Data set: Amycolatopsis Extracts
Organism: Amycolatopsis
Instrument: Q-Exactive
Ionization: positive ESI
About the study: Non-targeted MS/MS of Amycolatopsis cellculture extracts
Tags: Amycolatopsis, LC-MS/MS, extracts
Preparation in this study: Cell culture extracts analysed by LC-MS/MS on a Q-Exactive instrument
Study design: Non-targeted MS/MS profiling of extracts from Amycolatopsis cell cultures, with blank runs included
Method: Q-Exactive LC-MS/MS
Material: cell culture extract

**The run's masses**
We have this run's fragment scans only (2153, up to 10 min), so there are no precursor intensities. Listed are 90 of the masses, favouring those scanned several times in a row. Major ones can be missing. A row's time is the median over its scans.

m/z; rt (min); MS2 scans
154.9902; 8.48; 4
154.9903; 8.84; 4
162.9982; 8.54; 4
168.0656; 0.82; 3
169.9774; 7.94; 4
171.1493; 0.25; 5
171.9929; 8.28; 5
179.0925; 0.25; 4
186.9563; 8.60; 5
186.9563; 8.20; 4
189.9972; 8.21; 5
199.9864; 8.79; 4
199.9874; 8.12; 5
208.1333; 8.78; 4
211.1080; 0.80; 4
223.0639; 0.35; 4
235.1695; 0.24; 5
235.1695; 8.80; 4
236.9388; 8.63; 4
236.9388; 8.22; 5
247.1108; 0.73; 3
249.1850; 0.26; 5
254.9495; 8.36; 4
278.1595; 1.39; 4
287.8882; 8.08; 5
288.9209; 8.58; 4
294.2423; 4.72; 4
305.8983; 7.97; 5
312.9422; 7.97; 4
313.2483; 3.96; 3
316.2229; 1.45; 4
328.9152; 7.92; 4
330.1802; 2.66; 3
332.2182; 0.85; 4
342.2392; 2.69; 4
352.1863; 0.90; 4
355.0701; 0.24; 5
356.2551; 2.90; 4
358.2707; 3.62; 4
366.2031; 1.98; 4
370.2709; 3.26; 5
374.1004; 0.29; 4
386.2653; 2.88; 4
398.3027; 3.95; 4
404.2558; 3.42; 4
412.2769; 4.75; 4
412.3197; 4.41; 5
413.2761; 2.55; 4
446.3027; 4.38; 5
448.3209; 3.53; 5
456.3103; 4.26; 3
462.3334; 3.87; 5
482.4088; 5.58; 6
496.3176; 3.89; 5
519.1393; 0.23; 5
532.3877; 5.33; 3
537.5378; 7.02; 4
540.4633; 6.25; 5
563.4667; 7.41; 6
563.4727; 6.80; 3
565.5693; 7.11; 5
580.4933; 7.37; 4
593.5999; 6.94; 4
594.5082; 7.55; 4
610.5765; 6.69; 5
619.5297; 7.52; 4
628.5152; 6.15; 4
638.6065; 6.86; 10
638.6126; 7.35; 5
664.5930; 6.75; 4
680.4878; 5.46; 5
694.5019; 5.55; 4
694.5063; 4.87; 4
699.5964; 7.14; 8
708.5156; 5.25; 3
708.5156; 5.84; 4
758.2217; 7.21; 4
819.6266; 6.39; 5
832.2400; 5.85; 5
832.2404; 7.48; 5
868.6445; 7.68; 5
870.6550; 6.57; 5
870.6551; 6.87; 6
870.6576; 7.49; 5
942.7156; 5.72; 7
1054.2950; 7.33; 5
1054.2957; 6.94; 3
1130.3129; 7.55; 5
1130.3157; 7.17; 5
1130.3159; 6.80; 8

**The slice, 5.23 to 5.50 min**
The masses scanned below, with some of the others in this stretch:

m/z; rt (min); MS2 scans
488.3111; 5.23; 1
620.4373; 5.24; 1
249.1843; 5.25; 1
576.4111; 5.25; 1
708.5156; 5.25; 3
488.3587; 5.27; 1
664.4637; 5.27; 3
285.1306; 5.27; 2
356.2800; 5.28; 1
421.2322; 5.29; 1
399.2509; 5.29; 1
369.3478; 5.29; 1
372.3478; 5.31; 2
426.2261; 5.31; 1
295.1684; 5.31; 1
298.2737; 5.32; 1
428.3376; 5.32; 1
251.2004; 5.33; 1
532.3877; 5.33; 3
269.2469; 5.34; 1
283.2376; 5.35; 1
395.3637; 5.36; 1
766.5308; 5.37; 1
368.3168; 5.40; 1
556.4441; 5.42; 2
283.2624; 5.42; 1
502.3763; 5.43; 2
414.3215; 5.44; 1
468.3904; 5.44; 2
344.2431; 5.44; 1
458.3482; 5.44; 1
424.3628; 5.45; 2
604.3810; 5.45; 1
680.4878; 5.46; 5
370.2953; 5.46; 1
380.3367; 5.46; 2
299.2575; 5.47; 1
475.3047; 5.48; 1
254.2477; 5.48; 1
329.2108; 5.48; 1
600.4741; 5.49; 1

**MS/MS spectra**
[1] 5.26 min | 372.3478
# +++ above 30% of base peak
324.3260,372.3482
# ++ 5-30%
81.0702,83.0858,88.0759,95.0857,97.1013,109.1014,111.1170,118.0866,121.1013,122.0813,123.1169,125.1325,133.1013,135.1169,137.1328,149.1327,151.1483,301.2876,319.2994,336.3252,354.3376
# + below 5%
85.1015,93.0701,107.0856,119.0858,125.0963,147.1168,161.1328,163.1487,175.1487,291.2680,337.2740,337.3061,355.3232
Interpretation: The ion is C22H46NO3+.
Ranked candidates for C22H45NO3 [M+H]+: N,N-bis(2-hydroxyethyl)octadec-9-en-1-amine oxide, CCCCCCCCC=CCCCCCCCC[N+]([O-])(CCO)CCO 11%; something else 89%
Assigned peaks: 81.0702 C6H9+; 83.0858 C6H11+; 85.1015 C6H13+; 88.0759 C4H10NO+; 93.0701 C7H9+; 95.0857 C7H11+; 97.1013 C7H13+; 107.0856 C8H11+; 109.1014 C8H13+; 111.1170 C8H15+; 118.0866 C5H12NO2+; 119.0858 C9H11+; 121.1013 C9H13+; 122.0813 C4H12NO3+; 123.1169 C9H15+; 125.0963 C8H13O+; 125.1325 C9H17+; 133.1013 C10H13+; 135.1169 C10H15+; 137.1328 C10H17+; 147.1168 C11H15+; 149.1327 C11H17+; 151.1483 C11H19+; 161.1328 C12H17+; 163.1487 C12H19+; 175.1487 C13H19+; 291.2680 C20H35O+; 301.2876 C22H37+; 319.2994 C22H39O+ (2 H2O + NH3 lost); 324.3260 C21H42NO+ (CH4O2 lost); 336.3252 C22H42NO+ (2 H2O lost); 354.3376 C22H44NO2+ (H2O lost); 372.3482 C22H46NO3+ (precursor)

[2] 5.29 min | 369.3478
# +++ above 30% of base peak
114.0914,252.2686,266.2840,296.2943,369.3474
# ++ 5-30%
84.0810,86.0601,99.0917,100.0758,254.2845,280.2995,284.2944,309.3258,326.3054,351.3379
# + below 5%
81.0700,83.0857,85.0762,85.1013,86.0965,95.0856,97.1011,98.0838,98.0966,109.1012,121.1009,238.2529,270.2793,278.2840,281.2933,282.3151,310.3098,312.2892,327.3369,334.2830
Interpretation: The ion is C22H45N2O2+.
Assigned peaks: 84.0810 C5H10N+; 85.1013 C6H13+; 86.0601 C4H8NO+; 95.0856 C7H11+; 98.0966 C6H12N+; 99.0917 C5H11N2+; 100.0758 C5H10NO+; 114.0914 C6H12NO+; 252.2686 C17H34N+; 254.2845 C17H36N+; 266.2840 C18H36N+; 270.2793 C17H36NO+ (C5H9NO lost); 278.2840 C19H36N+ (C3H9NO2 lost); 280.2995 C19H38N+ (C3H7NO2 lost); 284.2944 C18H38NO+ (C4H7NO lost); 296.2943 C19H38NO+ (C3H7NO lost); 309.3258 C20H41N2+ (C2H4O2 lost); 310.3098 C20H40NO+ (C2H5NO lost); 326.3054 C20H40NO2+ (C2H5N lost); 327.3369 C20H43N2O+ (C2H2O lost); 351.3379 C22H43N2O+ (H2O lost); 369.3474 C22H45N2O2+ (precursor)

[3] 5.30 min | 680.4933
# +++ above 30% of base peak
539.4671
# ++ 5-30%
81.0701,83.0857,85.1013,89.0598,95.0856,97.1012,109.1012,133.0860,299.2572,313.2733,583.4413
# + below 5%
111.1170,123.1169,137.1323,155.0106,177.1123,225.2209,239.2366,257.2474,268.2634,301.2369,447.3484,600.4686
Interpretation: Tentative formulas, best first: C35H70NO11+, score 0.42. Fragments with one fitting formula: 109.1012 C8H13+, 97.1012 C7H13+, 95.0856 C7H11+, 89.0598 C4H9O2+, 85.1013 C6H13+, 83.0857 C6H11+, 81.0701 C6H9+. Commonly read as 89.0598 (polyethylene glycol unit), though other structures fit.

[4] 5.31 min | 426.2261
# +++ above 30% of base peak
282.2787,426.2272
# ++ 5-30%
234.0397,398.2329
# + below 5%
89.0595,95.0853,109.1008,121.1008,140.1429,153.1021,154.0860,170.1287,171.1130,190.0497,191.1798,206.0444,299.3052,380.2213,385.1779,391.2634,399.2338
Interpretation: Losses from the precursor: CO to 398.2329. Fragments with one fitting formula: 170.1287 C8H16N3O+.

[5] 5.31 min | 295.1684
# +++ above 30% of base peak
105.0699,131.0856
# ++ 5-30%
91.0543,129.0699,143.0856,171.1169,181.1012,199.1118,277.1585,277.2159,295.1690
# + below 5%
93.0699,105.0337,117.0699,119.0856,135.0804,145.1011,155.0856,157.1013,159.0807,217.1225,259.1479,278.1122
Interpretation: Ion C20H23O2+, likely [M+H]+ of C20H22O2; structure open.
Assigned peaks: 91.0543 C7H7+; 105.0699 C8H9+; 117.0699 C9H9+; 119.0856 C9H11+; 129.0699 C10H9+; 131.0856 C10H11+; 143.0856 C11H11+; 157.1013 C12H13+; 171.1169 C13H15+; 181.1012 C14H13+; 199.1118 C14H15O+ (C6H8O lost); 217.1225 C14H17O2+ (C6H6 lost); 259.1479 C20H19+ (2 H2O lost); 277.1585 C20H21O+ (H2O lost); 295.1690 C20H23O2+ (precursor)

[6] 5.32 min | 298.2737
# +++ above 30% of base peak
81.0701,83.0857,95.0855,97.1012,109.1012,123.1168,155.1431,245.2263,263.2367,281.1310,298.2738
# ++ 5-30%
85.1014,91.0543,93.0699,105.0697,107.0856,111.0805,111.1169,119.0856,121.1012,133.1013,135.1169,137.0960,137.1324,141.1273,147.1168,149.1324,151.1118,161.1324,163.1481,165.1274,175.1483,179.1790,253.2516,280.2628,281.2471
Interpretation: The ion is C18H36NO2+. Likely class: Fatty Acyls.
Assigned peaks: 81.0701 C6H9+; 83.0857 C6H11+; 85.1014 C6H13+; 91.0543 C7H7+; 93.0699 C7H9+; 95.0855 C7H11+; 97.1012 C7H13+; 105.0697 C8H9+; 107.0856 C8H11+; 109.1012 C8H13+; 111.0805 C7H11O+; 111.1169 C8H15+; 119.0856 C9H11+; 121.1012 C9H13+; 123.1168 C9H15+; 133.1013 C10H13+; 135.1169 C10H15+; 137.0960 C9H13O+; 137.1324 C10H17+; 141.1273 C9H17O+; 147.1168 C11H15+; 149.1324 C11H17+; 151.1118 C10H15O+; 155.1431 C10H19O+; 161.1324 C12H17+; 163.1481 C12H19+; 179.1790 C13H23+; 245.2263 C18H29+ (2 H2O + NH3 lost); 253.2516 C17H33O+ (CH3NO lost); 263.2367 C18H31O+ (H2O + NH3 lost); 280.2628 C18H34NO+ (H2O lost); 281.2471 C18H33O2+ (NH3 lost); 298.2738 C18H36NO2+ (precursor)

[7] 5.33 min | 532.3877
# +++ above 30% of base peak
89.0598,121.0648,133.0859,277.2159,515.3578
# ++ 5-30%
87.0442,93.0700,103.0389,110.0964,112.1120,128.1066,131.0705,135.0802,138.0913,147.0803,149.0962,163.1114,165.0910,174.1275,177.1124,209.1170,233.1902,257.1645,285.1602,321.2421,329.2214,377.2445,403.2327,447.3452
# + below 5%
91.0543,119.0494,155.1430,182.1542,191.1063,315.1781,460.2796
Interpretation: Likely CC(C)(C)CC(C)(C)c1ccc(OCCOCCOCCOCCOCCOCCOCCO)cc1 (C28H50O8, [M+NH4]+). Likely class: Benzene and substituted derivatives.
Ranked candidates for C28H50O8 [M+NH4]+: CC(C)(C)CC(C)(C)c1ccc(OCCOCCOCCOCCOCCOCCOCCO)cc1 76%; something else 24%
Assigned peaks: 87.0442 C4H7O2+; 93.0700 C7H9+; 103.0389 C4H7O3+; 119.0494 C8H7O+; 121.0648 C8H9O+; 131.0705 C6H11O3+; 135.0802 C9H11O+; 147.0803 C10H11O+; 149.0962 C10H13O+; 163.1114 C11H15O+; 165.0910 C10H13O2+; 174.1275 C12H16N+; 209.1170 C12H17O3+; 233.1902 C16H25O+ from *CCOc1ccc(C(C)(C)CC(C)(C)C)cc1; 277.2159 C18H29O2+ from *CCOCCOc1ccc(C(C)(C)CC(C)(C)C)cc1; 403.2327 C20H35O8+ from *c1ccc(OCCOCCOCCOCCOCCOCCOCCO)cc1; 515.3578 C28H51O8+ (NH3 lost)

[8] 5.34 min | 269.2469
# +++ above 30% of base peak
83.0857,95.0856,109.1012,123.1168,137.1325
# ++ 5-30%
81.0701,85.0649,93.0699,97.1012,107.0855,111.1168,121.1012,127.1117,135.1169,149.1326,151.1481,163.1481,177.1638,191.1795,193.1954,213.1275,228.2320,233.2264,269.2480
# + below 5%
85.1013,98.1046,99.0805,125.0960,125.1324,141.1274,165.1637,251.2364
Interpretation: Ion C17H33O2+, likely [M+H]+ of C17H32O2; structure open.
Assigned peaks: 81.0701 C6H9+; 83.0857 C6H11+; 85.0649 C5H9O+; 93.0699 C7H9+; 95.0856 C7H11+; 97.1012 C7H13+; 99.0805 C6H11O+; 107.0855 C8H11+; 109.1012 C8H13+; 111.1168 C8H15+; 121.1012 C9H13+; 123.1168 C9H15+; 125.0960 C8H13O+; 125.1324 C9H17+; 127.1117 C8H15O+; 135.1169 C10H15+; 137.1325 C10H17+; 151.1481 C11H19+; 191.1795 C14H23+; 193.1954 C14H25+ (C3H8O2 lost); 233.2264 C17H29+ (2 H2O lost); 269.2480 C17H33O2+ (precursor)

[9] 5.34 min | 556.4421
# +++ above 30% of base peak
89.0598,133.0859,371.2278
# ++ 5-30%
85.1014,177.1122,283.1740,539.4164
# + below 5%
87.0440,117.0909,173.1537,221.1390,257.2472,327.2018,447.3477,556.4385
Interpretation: Likely Octaethylene glycol monododecyl ether, CCCCCCCCCCCCOCCOCCOCCOCCOCCOCCOCCOCCO or a close isomer (C28H58O9, [M+NH4]+).
Assigned peaks: 85.1014 C6H13+; 87.0440 C4H7O2+; 89.0598 C4H9O2+; 133.0859 C6H13O3+; 177.1122 C8H17O4+; 283.1740 C12H27O7+; 371.2278 C16H35O9+; 539.4164 C28H59O9+ (NH3 lost); 556.4385 C28H62NO9+ (precursor)

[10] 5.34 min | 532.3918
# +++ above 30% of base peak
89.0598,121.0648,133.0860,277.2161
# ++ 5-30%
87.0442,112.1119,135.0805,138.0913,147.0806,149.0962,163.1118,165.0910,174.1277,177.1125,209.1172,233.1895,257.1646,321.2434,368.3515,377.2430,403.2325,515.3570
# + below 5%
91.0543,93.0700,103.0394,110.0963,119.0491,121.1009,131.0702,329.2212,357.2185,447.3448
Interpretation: Fragments with one fitting formula: 174.1277 C12H16N+, 149.0962 C10H13O+, 135.0805 C9H11O+, 112.1119 C7H14N+, 89.0598 C4H9O2+, 87.0442 C4H7O2+. Commonly read as 89.0598 (polyethylene glycol unit), though other structures fit.

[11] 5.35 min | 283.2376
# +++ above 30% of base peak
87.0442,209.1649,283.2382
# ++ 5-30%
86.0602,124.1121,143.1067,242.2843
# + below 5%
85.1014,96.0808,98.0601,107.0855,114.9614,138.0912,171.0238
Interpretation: Tentative formulas, best first: C16H31N2O2+, score 0.29. Fragments with one fitting formula: 124.1121 C8H14N+, 87.0442 C4H7O2+, 86.0602 C4H8NO+.

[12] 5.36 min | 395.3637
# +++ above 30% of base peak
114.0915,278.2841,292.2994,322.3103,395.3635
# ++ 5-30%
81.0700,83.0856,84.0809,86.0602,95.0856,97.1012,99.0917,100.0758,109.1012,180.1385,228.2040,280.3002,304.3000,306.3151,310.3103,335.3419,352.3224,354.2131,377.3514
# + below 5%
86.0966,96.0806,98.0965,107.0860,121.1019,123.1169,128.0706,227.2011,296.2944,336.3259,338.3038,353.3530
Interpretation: The ion is C24H47N2O2+.
Assigned peaks: 81.0700 C6H9+; 83.0856 C6H11+; 84.0809 C5H10N+; 86.0602 C4H8NO+; 86.0966 C5H12N+; 95.0856 C7H11+; 97.1012 C7H13+; 99.0917 C5H11N2+; 100.0758 C5H10NO+; 109.1012 C8H13+; 114.0915 C6H12NO+; 180.1385 C11H18NO+; 278.2841 C19H36N+; 280.3002 C19H38N+; 292.2994 C20H38N+; 304.3000 C21H38N+ (C3H9NO2 lost); 306.3151 C21H40N+ (C3H7NO2 lost); 310.3103 C20H40NO+ (C4H7NO lost); 322.3103 C21H40NO+ (C3H7NO lost); 335.3419 C22H43N2+ (C2H4O2 lost); 336.3259 C22H42NO+ (C2H5NO lost); 338.3038 C21H40NO2+ (C3H7N lost); 352.3224 C22H42NO2+ (C2H5N lost); 353.3530 C22H45N2O+ (C2H2O lost); 377.3514 C24H45N2O+ (H2O lost); 395.3635 C24H47N2O2+ (precursor)

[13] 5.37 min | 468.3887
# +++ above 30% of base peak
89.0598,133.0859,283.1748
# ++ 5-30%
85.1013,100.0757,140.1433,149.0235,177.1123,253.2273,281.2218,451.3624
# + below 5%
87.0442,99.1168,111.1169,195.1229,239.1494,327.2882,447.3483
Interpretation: Tentative composition C24H54NO7+. Likely class: Organooxygen compounds.
Assigned peaks: 85.1013 C6H13+; 195.1229 C8H19O5+; 239.1494 C10H23O6+; 283.1748 C12H27O7+; 451.3624 C24H51O7+ (NH3 lost)

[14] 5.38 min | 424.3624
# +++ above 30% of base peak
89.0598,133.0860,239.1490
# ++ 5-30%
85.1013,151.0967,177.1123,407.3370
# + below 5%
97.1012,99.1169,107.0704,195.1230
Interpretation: Likely Laureth-5, CCCCCCCCCCCCOCCOCCOCCOCCOCCO or a close isomer (C22H46O6, [M+NH4]+).
Assigned peaks: 85.1013 C6H13+; 151.0967 C6H15O4+; 195.1230 C8H19O5+; 239.1490 C10H23O6+; 407.3370 C22H47O6+ (NH3 lost)

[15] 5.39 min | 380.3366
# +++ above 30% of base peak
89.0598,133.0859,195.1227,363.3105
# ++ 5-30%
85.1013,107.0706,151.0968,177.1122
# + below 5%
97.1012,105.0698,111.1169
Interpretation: Likely 3,6,9,12-Tetraoxatetracosan-1-ol, CCCCCCCCCCCCOCCOCCOCCOCCO or a close isomer (C20H42O5, [M+NH4]+). Likely class: Organooxygen compounds.
Assigned peaks: 85.1013 C6H13+; 107.0706 C4H11O3+; 151.0968 C6H15O4+; 195.1227 C8H19O5+; 363.3105 C20H43O5+ (NH3 lost)

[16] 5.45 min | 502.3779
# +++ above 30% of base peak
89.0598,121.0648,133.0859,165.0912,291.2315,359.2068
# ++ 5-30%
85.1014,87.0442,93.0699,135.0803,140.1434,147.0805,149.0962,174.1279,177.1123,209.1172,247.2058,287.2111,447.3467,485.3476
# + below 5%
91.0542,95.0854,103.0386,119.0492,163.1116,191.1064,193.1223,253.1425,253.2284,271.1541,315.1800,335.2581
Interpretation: Ion C27H52NO7+, likely [M+NH4]+ of C27H48O7; structure open. Likely class: Benzene and substituted derivatives.
Ranked candidates for C27H48O7 [M+NH4]+: CCCCCCC(C)(C)c1ccc(OCCOCCOCCOCCOCCOCCO)cc1 21%; CCCCCCCCCc1ccc(OCCOCCOCCOCCOCCOCCO)cc1 14%; something else 65%
Assigned peaks: 85.1014 C6H13+; 87.0442 C4H7O2+; 93.0699 C7H9+; 119.0492 C8H7O+; 121.0648 C8H9O+; 135.0803 C9H11O+; 147.0805 C10H11O+; 149.0962 C10H13O+; 165.0912 C10H13O2+; 174.1279 C12H16N+; 209.1172 C12H17O3+; 247.2058 C17H27O+; 271.1541 C14H23O5+; 315.1800 C16H27O6+; 359.2068 C18H31O7+; 485.3476 C27H49O7+ (NH3 lost)

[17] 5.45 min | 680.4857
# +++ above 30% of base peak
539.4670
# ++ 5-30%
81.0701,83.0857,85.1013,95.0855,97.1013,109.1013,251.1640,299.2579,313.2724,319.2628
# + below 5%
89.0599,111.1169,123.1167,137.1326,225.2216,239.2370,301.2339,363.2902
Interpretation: The ion is C35H71NO9P+. Likely class: Glycerophospholipids.
Assigned peaks: 81.0701 C6H9+; 83.0857 C6H11+; 85.1013 C6H13+; 95.0855 C7H11+; 97.1013 C7H13+; 109.1013 C8H13+; 251.1640 C15H23O3+; 299.2579 C18H35O3+; 313.2724 C19H37O3+; 319.2628 C21H35O2+; 539.4670 C33H63O5+

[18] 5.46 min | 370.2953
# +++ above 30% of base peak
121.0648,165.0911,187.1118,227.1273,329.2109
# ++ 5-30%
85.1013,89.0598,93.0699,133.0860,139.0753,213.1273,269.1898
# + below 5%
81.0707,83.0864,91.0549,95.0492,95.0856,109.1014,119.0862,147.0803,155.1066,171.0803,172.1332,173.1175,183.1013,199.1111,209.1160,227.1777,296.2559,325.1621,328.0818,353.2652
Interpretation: Ion C21H40NO4+, likely [M+NH4]+ of C21H36O4; structure open. Likely class: Phenol ethers.
Ranked candidates for C21H36O4 [M+NH4]+: CCCCCCC(C)(C)c1ccc(OCCOCCOCCO)cc1 29%; something else 71%
Assigned peaks: 85.1013 C6H13+; 93.0699 C7H9+; 109.1014 C8H13+; 121.0648 C8H9O+; 139.0753 C8H11O2+; 147.0803 C10H11O+; 165.0911 C10H13O2+; 187.1118 C13H15O+; 199.1111 C14H15O+; 227.1273 C12H19O4+

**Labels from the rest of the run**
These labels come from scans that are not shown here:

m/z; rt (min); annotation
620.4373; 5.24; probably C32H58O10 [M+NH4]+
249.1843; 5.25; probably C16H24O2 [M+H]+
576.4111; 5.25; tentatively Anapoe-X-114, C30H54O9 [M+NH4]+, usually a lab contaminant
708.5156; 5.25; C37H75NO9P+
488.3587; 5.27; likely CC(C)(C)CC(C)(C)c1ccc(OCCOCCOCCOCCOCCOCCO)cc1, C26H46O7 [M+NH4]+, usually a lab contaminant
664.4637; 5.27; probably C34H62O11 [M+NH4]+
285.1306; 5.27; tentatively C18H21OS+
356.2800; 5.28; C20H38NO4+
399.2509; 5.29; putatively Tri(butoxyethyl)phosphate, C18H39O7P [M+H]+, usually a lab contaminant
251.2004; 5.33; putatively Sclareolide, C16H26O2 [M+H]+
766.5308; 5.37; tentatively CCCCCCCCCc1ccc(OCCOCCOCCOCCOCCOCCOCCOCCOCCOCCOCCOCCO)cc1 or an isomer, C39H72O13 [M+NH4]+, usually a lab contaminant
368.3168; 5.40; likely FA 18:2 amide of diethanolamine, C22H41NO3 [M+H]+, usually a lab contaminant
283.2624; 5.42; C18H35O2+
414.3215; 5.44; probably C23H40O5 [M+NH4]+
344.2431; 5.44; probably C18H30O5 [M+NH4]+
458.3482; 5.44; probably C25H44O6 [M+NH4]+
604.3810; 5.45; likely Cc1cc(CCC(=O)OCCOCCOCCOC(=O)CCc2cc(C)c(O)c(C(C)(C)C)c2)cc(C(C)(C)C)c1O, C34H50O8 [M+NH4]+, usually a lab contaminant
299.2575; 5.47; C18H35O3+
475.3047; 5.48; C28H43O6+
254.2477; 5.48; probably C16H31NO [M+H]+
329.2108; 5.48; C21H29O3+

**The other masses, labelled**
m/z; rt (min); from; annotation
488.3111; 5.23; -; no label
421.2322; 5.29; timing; probably [M+Na]+ of the molecule that gives 399.2509 (putatively Tri(butoxyethyl)phosphate), usually a lab contaminant
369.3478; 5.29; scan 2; C22H45N2O2+
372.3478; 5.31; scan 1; C22H46NO3+
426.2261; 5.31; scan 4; no label
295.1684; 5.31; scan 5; probably C20H22O2 [M+H]+
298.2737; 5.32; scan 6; C18H36NO2+
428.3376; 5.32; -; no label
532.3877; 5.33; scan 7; likely CC(C)(C)CC(C)(C)c1ccc(OCCOCCOCCOCCOCCOCCOCCO)cc1, C28H50O8 [M+NH4]+, usually a lab contaminant
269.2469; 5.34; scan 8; probably C17H32O2 [M+H]+
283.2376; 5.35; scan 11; no label
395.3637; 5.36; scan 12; C24H47N2O2+
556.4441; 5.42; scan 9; likely Octaethylene glycol monododecyl ether or an isomer, C28H58O9 [M+NH4]+, usually a lab contaminant
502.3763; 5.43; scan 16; probably C27H48O7 [M+NH4]+
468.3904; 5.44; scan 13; tentatively C24H54NO7+, in a PEG-type series, so probably a contaminant
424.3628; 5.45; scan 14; likely Laureth-5 or an isomer, C22H46O6 [M+NH4]+, usually a lab contaminant
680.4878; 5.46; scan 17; C35H71NO9P+
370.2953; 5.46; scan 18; probably C21H36O4 [M+NH4]+
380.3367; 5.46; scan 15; likely 3,6,9,12-Tetraoxatetracosan-1-ol or an isomer, C20H42O5 [M+NH4]+, usually a lab contaminant
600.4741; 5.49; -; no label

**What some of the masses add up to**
- At 5.29 min, 2 masses probably come from one molecule, putatively Tri(butoxyethyl)phosphate (C18H39O7P), usually a lab contaminant: 399.2509 [M+H]+ and 421.2322 [M+Na]+.